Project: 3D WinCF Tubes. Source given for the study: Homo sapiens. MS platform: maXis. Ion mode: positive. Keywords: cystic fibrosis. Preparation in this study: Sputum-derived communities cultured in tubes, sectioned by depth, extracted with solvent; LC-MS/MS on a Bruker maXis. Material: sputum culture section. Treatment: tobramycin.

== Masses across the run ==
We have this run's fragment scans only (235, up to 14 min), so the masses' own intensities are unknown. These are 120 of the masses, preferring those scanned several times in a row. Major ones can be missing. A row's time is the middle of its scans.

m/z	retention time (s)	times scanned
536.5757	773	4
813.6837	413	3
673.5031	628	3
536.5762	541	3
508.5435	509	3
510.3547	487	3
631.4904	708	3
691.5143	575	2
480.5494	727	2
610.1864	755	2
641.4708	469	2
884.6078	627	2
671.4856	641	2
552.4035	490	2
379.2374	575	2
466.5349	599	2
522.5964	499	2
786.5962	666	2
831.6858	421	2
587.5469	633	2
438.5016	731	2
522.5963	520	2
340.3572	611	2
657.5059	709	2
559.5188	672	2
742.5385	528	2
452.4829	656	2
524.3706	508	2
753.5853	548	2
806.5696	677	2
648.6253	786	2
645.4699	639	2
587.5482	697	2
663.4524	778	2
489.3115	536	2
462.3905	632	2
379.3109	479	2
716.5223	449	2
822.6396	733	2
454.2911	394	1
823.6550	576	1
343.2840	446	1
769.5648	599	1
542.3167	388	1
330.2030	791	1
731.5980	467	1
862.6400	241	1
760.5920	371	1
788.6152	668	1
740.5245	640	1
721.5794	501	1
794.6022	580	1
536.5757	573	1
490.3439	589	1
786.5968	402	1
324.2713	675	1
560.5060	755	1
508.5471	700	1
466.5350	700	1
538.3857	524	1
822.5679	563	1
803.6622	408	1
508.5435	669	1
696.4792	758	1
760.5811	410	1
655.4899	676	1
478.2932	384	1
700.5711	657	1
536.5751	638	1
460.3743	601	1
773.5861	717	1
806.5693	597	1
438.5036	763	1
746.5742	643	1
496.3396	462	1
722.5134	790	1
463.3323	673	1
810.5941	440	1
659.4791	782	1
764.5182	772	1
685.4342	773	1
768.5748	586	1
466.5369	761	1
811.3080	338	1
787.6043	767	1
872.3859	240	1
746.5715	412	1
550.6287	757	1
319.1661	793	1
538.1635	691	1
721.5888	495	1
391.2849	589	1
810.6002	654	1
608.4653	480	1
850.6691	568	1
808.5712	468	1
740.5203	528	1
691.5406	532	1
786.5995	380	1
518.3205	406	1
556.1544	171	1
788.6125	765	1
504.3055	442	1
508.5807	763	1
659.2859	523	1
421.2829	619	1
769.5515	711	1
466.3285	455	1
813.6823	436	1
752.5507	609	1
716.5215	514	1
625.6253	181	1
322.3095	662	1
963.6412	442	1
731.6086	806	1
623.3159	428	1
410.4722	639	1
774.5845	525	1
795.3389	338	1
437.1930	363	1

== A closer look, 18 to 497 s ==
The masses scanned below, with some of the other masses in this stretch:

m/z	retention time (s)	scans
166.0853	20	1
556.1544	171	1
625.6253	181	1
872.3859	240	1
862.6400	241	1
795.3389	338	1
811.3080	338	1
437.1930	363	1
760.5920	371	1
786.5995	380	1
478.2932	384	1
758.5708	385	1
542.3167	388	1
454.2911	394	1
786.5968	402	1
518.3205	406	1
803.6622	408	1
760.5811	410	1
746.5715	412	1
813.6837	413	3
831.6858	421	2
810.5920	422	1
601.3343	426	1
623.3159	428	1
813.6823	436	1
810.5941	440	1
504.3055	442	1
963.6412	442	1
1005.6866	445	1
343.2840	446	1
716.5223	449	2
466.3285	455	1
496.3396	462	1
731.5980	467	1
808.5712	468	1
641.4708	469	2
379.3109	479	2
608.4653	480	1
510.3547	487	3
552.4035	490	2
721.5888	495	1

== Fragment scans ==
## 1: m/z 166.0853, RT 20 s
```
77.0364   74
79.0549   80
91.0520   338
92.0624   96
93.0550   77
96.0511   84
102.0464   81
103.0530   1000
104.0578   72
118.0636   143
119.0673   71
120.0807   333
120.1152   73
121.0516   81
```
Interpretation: [M+H]+ of C9H11NO2; best candidate, uncertain: Phenylalanine, NC(Cc1ccccc1)C(=O)O. Confidence 0.66.
Candidates for C9H11NO2 [M+H]+, with the chance of each:
  Phenylalanine, NC(Cc1ccccc1)C(=O)O, p=66%
  something else, p=34%
Annotated peaks:
  120.0807 = C8H10N+
  118.0636 = C8H8N+
  103.0530 = C8H7+
  79.0549 = C6H7+

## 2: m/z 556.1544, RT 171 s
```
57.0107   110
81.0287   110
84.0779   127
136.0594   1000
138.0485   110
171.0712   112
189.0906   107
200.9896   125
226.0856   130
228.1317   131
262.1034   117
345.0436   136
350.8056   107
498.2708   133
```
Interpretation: Tentative composition C20H27N7O10P+. Confidence 0.57.
Candidates for C20H26N7O10P [M+H]+, with the chance of each:
  Cc1cn(C2CC(OP(=O)(O)OCC3OC(n4cnc5c(N)ncnc54)CC3O)C(CO)O2)c(=O)[nH]c1=O, p=38%
  Cc1cn(C2CC(O)C(COP(=O)(O)OC3CC(n4cnc5c(N)ncnc54)OC3CO)O2)c(=O)[nH]c1=O, p=3%
  something else, p=59%
Annotated peaks:
  136.0594 = C4H10NO4+

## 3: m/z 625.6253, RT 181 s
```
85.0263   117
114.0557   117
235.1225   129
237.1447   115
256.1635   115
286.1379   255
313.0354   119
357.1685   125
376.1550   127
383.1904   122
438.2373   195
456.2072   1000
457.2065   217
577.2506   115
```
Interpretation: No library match. Formula: undetermined. Fragments with one fitting formula: 114.0557 C5H8NO2+.

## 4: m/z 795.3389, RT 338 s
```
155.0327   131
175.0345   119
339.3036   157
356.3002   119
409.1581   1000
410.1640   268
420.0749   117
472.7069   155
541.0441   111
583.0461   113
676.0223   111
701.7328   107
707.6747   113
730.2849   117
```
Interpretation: Tentative composition C44H52NaO12+. This ion alone may not settle the call.

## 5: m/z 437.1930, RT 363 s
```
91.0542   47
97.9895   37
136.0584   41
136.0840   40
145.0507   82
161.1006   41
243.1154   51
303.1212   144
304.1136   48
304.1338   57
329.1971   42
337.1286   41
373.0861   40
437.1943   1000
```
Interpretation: Tentative composition C24H30NaO6+. This scan alone may not settle the call.

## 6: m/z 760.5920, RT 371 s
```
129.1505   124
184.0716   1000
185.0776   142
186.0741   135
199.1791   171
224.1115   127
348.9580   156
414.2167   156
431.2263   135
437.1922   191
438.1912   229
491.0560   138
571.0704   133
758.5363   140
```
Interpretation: Tentative composition C42H83NO8P+. This scan alone may not settle the call.

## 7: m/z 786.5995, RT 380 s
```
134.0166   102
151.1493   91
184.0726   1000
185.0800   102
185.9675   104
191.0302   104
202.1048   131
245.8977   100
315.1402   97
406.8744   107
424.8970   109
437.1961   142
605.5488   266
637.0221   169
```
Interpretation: Fragments are those of a phosphatidylcholine. Mass fits PC 36:2, C44H84NO8P, as [M+H]+. Only the total of carbons and double bonds is known.
Annotated peaks:
  605.5488 = C39H73O4+
  191.0302 = C3H12O7P+
  185.0800 = C9H13O4+

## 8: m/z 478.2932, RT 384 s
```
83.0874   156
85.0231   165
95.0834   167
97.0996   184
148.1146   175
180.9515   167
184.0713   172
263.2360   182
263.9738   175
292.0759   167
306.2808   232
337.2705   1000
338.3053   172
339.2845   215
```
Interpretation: Tentative composition C23H45NO7P+. Some main peaks are unassigned, so the spectrum may be mixed.

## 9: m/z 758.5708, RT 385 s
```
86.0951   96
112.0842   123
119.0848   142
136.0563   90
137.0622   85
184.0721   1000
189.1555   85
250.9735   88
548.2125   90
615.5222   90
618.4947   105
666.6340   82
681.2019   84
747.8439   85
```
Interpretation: phosphatidylcholine; PC 34:2; C42H80NO8P; [M+H]+.
Annotated peaks:
  119.0848 = C9H11+
  86.0951 = C5H12N+

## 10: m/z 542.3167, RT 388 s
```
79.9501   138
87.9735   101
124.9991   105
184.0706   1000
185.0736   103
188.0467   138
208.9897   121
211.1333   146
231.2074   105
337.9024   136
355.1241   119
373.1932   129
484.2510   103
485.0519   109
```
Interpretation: Tentative composition C26H50NNaO7P+. This scan alone may not settle the call. Confidence 0.78.
Annotated peaks:
  355.1241 = C15H25NaO6P+
  211.1333 = C12H19O3+

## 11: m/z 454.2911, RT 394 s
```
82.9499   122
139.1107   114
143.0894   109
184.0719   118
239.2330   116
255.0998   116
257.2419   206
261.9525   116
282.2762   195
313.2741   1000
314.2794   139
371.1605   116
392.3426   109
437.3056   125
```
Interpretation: Tentative composition C21H45NO7P+. Confidence 0.57. Likely class: Glycerophospholipids.
Annotated peaks:
  313.2741 = C19H37O3+
  282.2762 = C18H36NO+
  255.0998 = C9H20O6P+
  139.1107 = C9H15O+

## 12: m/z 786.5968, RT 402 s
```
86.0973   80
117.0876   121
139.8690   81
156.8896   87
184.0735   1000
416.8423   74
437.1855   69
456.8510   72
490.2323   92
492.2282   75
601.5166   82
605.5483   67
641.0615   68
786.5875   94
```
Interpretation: [M+H]+ of PC 36:2, C44H84NO8P (rule-based lipid annotation). Sum composition; the individual chains are not resolved.
Annotated peaks:
  605.5483 = C39H73O4+
  601.5166 = C39H69O4+
  86.0973 = C5H12N+

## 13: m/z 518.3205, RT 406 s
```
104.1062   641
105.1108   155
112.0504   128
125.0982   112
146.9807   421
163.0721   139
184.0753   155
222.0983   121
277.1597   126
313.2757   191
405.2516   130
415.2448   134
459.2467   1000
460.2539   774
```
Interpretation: Probably LPC 16:0, C24H50NO7P, as [M+Na]+. Confidence 0.80.
Annotated peaks:
  459.2467 = C21H41NaO7P+
  146.9807 = C2H5NaO4P+
  104.1062 = C5H14NO+

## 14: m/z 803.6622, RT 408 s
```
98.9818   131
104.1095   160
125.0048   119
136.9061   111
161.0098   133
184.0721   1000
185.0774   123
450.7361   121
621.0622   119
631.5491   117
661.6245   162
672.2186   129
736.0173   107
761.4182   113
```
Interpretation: Probably SM 40:1;O3, C45H91N2O7P, as [M+H]+.

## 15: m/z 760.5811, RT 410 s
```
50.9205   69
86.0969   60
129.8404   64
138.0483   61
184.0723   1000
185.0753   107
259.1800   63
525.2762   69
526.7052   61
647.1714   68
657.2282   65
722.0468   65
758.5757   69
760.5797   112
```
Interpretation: [M+H]+ of PC 34:1, C42H82NO8P (rule-based lipid annotation).
Annotated peaks:
  86.0969 = C5H12N+

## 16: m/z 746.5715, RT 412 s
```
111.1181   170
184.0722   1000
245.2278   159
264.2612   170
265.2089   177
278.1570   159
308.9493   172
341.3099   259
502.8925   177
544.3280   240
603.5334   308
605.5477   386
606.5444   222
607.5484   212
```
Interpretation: Tentative composition C41H81NO8P+.

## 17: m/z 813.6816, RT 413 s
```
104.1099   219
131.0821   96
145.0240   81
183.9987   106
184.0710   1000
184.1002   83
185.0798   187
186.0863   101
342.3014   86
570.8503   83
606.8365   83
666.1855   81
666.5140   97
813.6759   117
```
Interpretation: [M+H]+ of SM 42:2;O2, C47H93N2O6P (rule-based lipid annotation). Sum composition; the individual chains are not resolved.
Annotated peaks:
  813.6759 = C47H94N2O6P+ precursor
  183.9987 = C3H7NO6P+
  131.0821 = C5H11N2O2+

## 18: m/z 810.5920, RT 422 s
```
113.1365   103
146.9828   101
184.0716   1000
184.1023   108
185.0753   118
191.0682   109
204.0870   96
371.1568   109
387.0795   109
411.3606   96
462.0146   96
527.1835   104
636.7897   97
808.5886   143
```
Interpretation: Tentative composition C44H86NNaO8P+. This ion alone may not settle the call. Confidence 0.80.
Annotated peaks:
  204.0870 = C8H14NO5+
  146.9828 = C4H4O4P+

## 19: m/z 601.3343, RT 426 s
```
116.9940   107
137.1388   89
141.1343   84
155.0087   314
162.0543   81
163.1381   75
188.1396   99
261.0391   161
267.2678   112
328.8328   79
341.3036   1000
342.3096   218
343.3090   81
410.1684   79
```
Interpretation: Probably LPI 18:0, C27H53O12P, as [M+H]+. Confidence 0.74.
Annotated peaks:
  341.3036 = C21H41O3+
  267.2678 = C18H35O+
  261.0391 = C13H9O6+
  155.0087 = C3H8O5P+

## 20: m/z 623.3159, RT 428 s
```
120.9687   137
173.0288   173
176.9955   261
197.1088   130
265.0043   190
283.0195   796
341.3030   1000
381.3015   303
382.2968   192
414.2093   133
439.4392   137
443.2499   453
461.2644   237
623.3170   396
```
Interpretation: Comes out with scan 19, and together they fit one molecule, C27H53O12P, as [M+H]+ there and [M+Na]+ here. Probably LPI 18:0, C27H53O12P, as [M+Na]+. Confidence 0.74.
Annotated peaks:
  623.3170 = C27H53NaO12P+ precursor
  443.2499 = C21H41NaO6P+
  381.3015 = C23H41O4+
  341.3030 = C21H41O3+
  120.9687 = C2H2O4P+

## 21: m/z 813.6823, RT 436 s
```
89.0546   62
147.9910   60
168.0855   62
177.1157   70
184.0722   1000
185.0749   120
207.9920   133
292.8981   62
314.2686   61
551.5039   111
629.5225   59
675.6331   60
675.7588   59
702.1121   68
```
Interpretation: Probably SM 42:2;O2, C47H93N2O6P, as [M+H]+. Confidence 0.74.
Annotated peaks:
  629.5225 = C37H74O5P+
  314.2686 = C18H36NO3+

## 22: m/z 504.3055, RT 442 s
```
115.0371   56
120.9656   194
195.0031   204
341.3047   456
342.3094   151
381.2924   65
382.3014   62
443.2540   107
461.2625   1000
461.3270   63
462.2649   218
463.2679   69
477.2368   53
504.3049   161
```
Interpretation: Level 3: C23H48NO7P | [M+Na]+ | LPE 18:0 or isomer. Branching and the place of the chain on the backbone are not determined. Compound class: lysophosphatidylethanolamine.
Annotated peaks:
  504.3049 = C23H48NNaO7P+ precursor
  461.2625 = C21H43NaO7P+
  443.2540 = C21H41NaO6P+
  341.3047 = C21H41O3+

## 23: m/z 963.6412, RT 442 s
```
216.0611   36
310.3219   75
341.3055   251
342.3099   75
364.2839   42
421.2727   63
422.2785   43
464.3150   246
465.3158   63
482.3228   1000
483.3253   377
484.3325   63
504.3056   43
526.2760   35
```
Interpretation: Elutes with scan 22, and the two masses fit one molecule, C23H48NO7P, as [M+Na]+ there and [2M+H]+ here. That would make the ion C46H97N2O14P2+.
Annotated peaks:
  422.2785 = C24H41NO3P+
  364.2839 = C22H38NO3+

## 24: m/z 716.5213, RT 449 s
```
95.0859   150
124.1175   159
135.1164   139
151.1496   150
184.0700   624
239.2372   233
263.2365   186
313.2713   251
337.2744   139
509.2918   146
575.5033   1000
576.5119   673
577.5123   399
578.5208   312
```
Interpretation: Composition C39H75NO8P+; not identified further. Confidence 0.99. Likely class: Glycerophospholipids.
Annotated peaks:
  576.5119 = C33H71NO4P+
  575.5033 = C37H67O4+
  337.2744 = C21H37O3+
  313.2713 = C19H37O3+
  263.2365 = C18H31O+
  239.2372 = C16H31O+
  135.1164 = C10H15+
  95.0859 = C7H11+

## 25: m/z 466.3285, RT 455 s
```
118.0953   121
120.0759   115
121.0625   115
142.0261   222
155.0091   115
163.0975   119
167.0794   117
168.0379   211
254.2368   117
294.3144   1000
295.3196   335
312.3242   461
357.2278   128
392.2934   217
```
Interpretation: Probably LPE O-18:1, C23H48NO6P, as [M+H]+. Confidence 0.70.
Annotated peaks:
  392.2934 = C20H43NO4P+
  312.3242 = C20H42NO+
  294.3144 = C20H40N+
  155.0091 = C3H8O5P+
  142.0261 = C2H9NO4P+

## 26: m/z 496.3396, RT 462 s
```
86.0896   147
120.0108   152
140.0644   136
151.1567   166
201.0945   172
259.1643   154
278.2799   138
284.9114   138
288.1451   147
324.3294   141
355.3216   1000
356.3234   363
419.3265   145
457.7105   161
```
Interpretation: lysophosphatidylethanolamine; LPE 19:0; C24H50NO7P; [M+H]+.
Annotated peaks:
  419.3265 = C23H48O4P+
  355.3216 = C22H43O3+

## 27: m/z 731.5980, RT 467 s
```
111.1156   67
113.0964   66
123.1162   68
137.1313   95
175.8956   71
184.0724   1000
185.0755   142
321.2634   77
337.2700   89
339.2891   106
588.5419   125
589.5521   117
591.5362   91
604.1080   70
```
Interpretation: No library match. Formula: undetermined. Fragments with one fitting formula: 123.1162 C9H15+, 111.1156 C8H15+.

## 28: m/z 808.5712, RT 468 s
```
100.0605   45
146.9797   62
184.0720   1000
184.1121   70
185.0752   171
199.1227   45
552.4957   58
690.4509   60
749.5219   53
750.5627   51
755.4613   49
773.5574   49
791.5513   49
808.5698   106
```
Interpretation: C42H83NO11P+; most likely C42H82NO11P as [M+H]+. No structure assigned. Confidence 0.86. Likely class: Glycerophospholipids.
Candidates, with the chance of each:
  CCCCCCCCCCCCCCCC(=O)OCC(COP(=O)([O-])OCC[N+](C)(C)C)OC(=O)CCCCCCCC1OOC(CCCCCCCC)O1 as [M+H]+, p=45%
  CCCCCCCCCCCCCCCC(=O)OCC(COP(=O)(O)OCC[N+](C)(C)C)OC(=O)CCCCCCCC1OOOC1CCCCCCCC as [M]+, p=6%
  something else, p=49%
Annotated peaks:
  808.5698 = C42H83NO11P+ precursor
  750.5627 = C40H81NO9P+
  552.4957 = C34H66NO4+
  184.1121 = C13H14N+

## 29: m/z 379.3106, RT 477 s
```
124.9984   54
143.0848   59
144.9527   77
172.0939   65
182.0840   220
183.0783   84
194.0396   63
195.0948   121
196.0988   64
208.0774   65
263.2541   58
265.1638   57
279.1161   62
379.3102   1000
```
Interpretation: Tentative composition C24H40N2Na+. This scan alone may not settle the call.

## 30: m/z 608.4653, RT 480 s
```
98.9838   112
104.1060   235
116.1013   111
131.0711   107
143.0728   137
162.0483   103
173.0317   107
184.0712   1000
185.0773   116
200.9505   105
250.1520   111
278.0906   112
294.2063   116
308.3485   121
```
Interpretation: [M+H]+ of LPC 24:0, C32H66NO7P (rule-based lipid annotation). Branching and the place of the chain on the backbone are not determined.
Annotated peaks:
  294.2063 = C17H28NO3+
  131.0711 = C6H11O3+
  104.1060 = C5H14NO+
  98.9838 = H4O4P+

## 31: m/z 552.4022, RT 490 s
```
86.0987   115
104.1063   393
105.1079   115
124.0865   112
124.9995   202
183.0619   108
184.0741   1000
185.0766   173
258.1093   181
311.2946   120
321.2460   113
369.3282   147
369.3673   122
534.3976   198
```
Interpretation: lysophosphatidylcholine; LPC 20:0; C28H58NO7P; [M+H]+. The spectrum gives chain length, not branching or attachment site.
Annotated peaks:
  311.2946 = C20H39O2+
  124.9995 = C2H6O4P+
  104.1063 = C5H14NO+

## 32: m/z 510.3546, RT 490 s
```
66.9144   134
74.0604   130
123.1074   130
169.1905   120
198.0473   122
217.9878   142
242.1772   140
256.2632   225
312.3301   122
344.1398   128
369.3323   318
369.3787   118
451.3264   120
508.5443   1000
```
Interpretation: [M+H]+ of LPE 20:0, C25H52NO7P (rule-based lipid annotation). Branching and the place of the chain on the backbone are not determined.
Annotated peaks:
  369.3323 = C23H45O3+
  256.2632 = C16H34NO+
  74.0604 = C3H8NO+

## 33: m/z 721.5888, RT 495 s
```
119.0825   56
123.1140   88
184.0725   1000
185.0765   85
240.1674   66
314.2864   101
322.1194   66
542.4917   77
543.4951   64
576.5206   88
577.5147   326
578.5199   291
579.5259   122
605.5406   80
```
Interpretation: A weak lead: PC O-32:0, C40H82NO7P, [M+H]+. What was isolated is the M+1 isotope of that ion. Confidence 0.55.

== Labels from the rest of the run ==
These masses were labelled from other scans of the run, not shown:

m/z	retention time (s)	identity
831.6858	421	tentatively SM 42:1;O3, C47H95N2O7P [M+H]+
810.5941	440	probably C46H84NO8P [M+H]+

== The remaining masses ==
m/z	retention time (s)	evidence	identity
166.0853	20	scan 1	tentatively Phenylalanine, C9H11NO2 [M+H]+
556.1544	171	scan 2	tentatively C20H27N7O10P+
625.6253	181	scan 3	no label
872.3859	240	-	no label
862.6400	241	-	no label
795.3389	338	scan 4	tentatively C44H52NaO12+
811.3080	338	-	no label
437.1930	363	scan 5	tentatively C24H30NaO6+
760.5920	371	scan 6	tentatively C42H83NO8P+
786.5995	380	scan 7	PC 36:2, C44H84NO8P [M+H]+
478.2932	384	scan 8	tentatively C23H45NO7P+ (the spectrum may be mixed)
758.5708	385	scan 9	PC 34:2, C42H80NO8P [M+H]+
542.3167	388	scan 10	tentatively C26H50NNaO7P+
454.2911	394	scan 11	tentatively C21H45NO7P+
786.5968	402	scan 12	PC 36:2, C44H84NO8P [M+H]+
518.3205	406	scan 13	likely LPC 16:0, C24H50NO7P [M+Na]+
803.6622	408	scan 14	likely SM 40:1;O3, C45H91N2O7P [M+H]+
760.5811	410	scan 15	PC 34:1, C42H82NO8P [M+H]+
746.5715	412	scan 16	tentatively C41H81NO8P+
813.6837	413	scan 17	SM 42:2;O2, C47H93N2O6P [M+H]+
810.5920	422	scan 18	tentatively C44H86NNaO8P+
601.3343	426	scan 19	likely LPI 18:0, C27H53O12P [M+H]+
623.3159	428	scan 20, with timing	probably [M+Na]+ of the molecule that gives 601.3343 (likely LPI 18:0)
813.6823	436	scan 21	likely SM 42:2;O2, C47H93N2O6P [M+H]+
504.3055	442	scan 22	tentatively LPE 18:0 or an isomer, C23H48NO7P [M+Na]+
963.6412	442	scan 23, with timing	probably [2M+H]+ of the molecule that gives 504.3055 (tentatively LPE 18:0 or an isomer)
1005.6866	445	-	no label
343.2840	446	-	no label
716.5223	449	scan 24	C39H75NO8P+
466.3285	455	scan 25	likely LPE O-18:1, C23H48NO6P [M+H]+
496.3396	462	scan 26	LPE 19:0, C24H50NO7P [M+H]+
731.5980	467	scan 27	no label
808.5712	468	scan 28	probably C42H82NO11P [M+H]+
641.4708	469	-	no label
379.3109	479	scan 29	tentatively C24H40N2Na+
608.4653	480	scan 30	LPC 24:0, C32H66NO7P [M+H]+
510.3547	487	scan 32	LPE 20:0, C25H52NO7P [M+H]+
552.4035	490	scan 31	LPC 20:0, C28H58NO7P [M+H]+
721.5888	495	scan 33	perhaps an isotope peak of C40H83NO7P+

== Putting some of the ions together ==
- At 426 s, 2 masses probably come from one molecule, likely LPI 18:0 (C27H53O12P): 601.3343 [M+H]+ and 623.3159 [M+Na]+.
- At 442 s, 2 masses probably come from one molecule, tentatively LPE 18:0 or an isomer (C23H48NO7P): 504.3055 [M+Na]+ and 963.6412 [2M+H]+.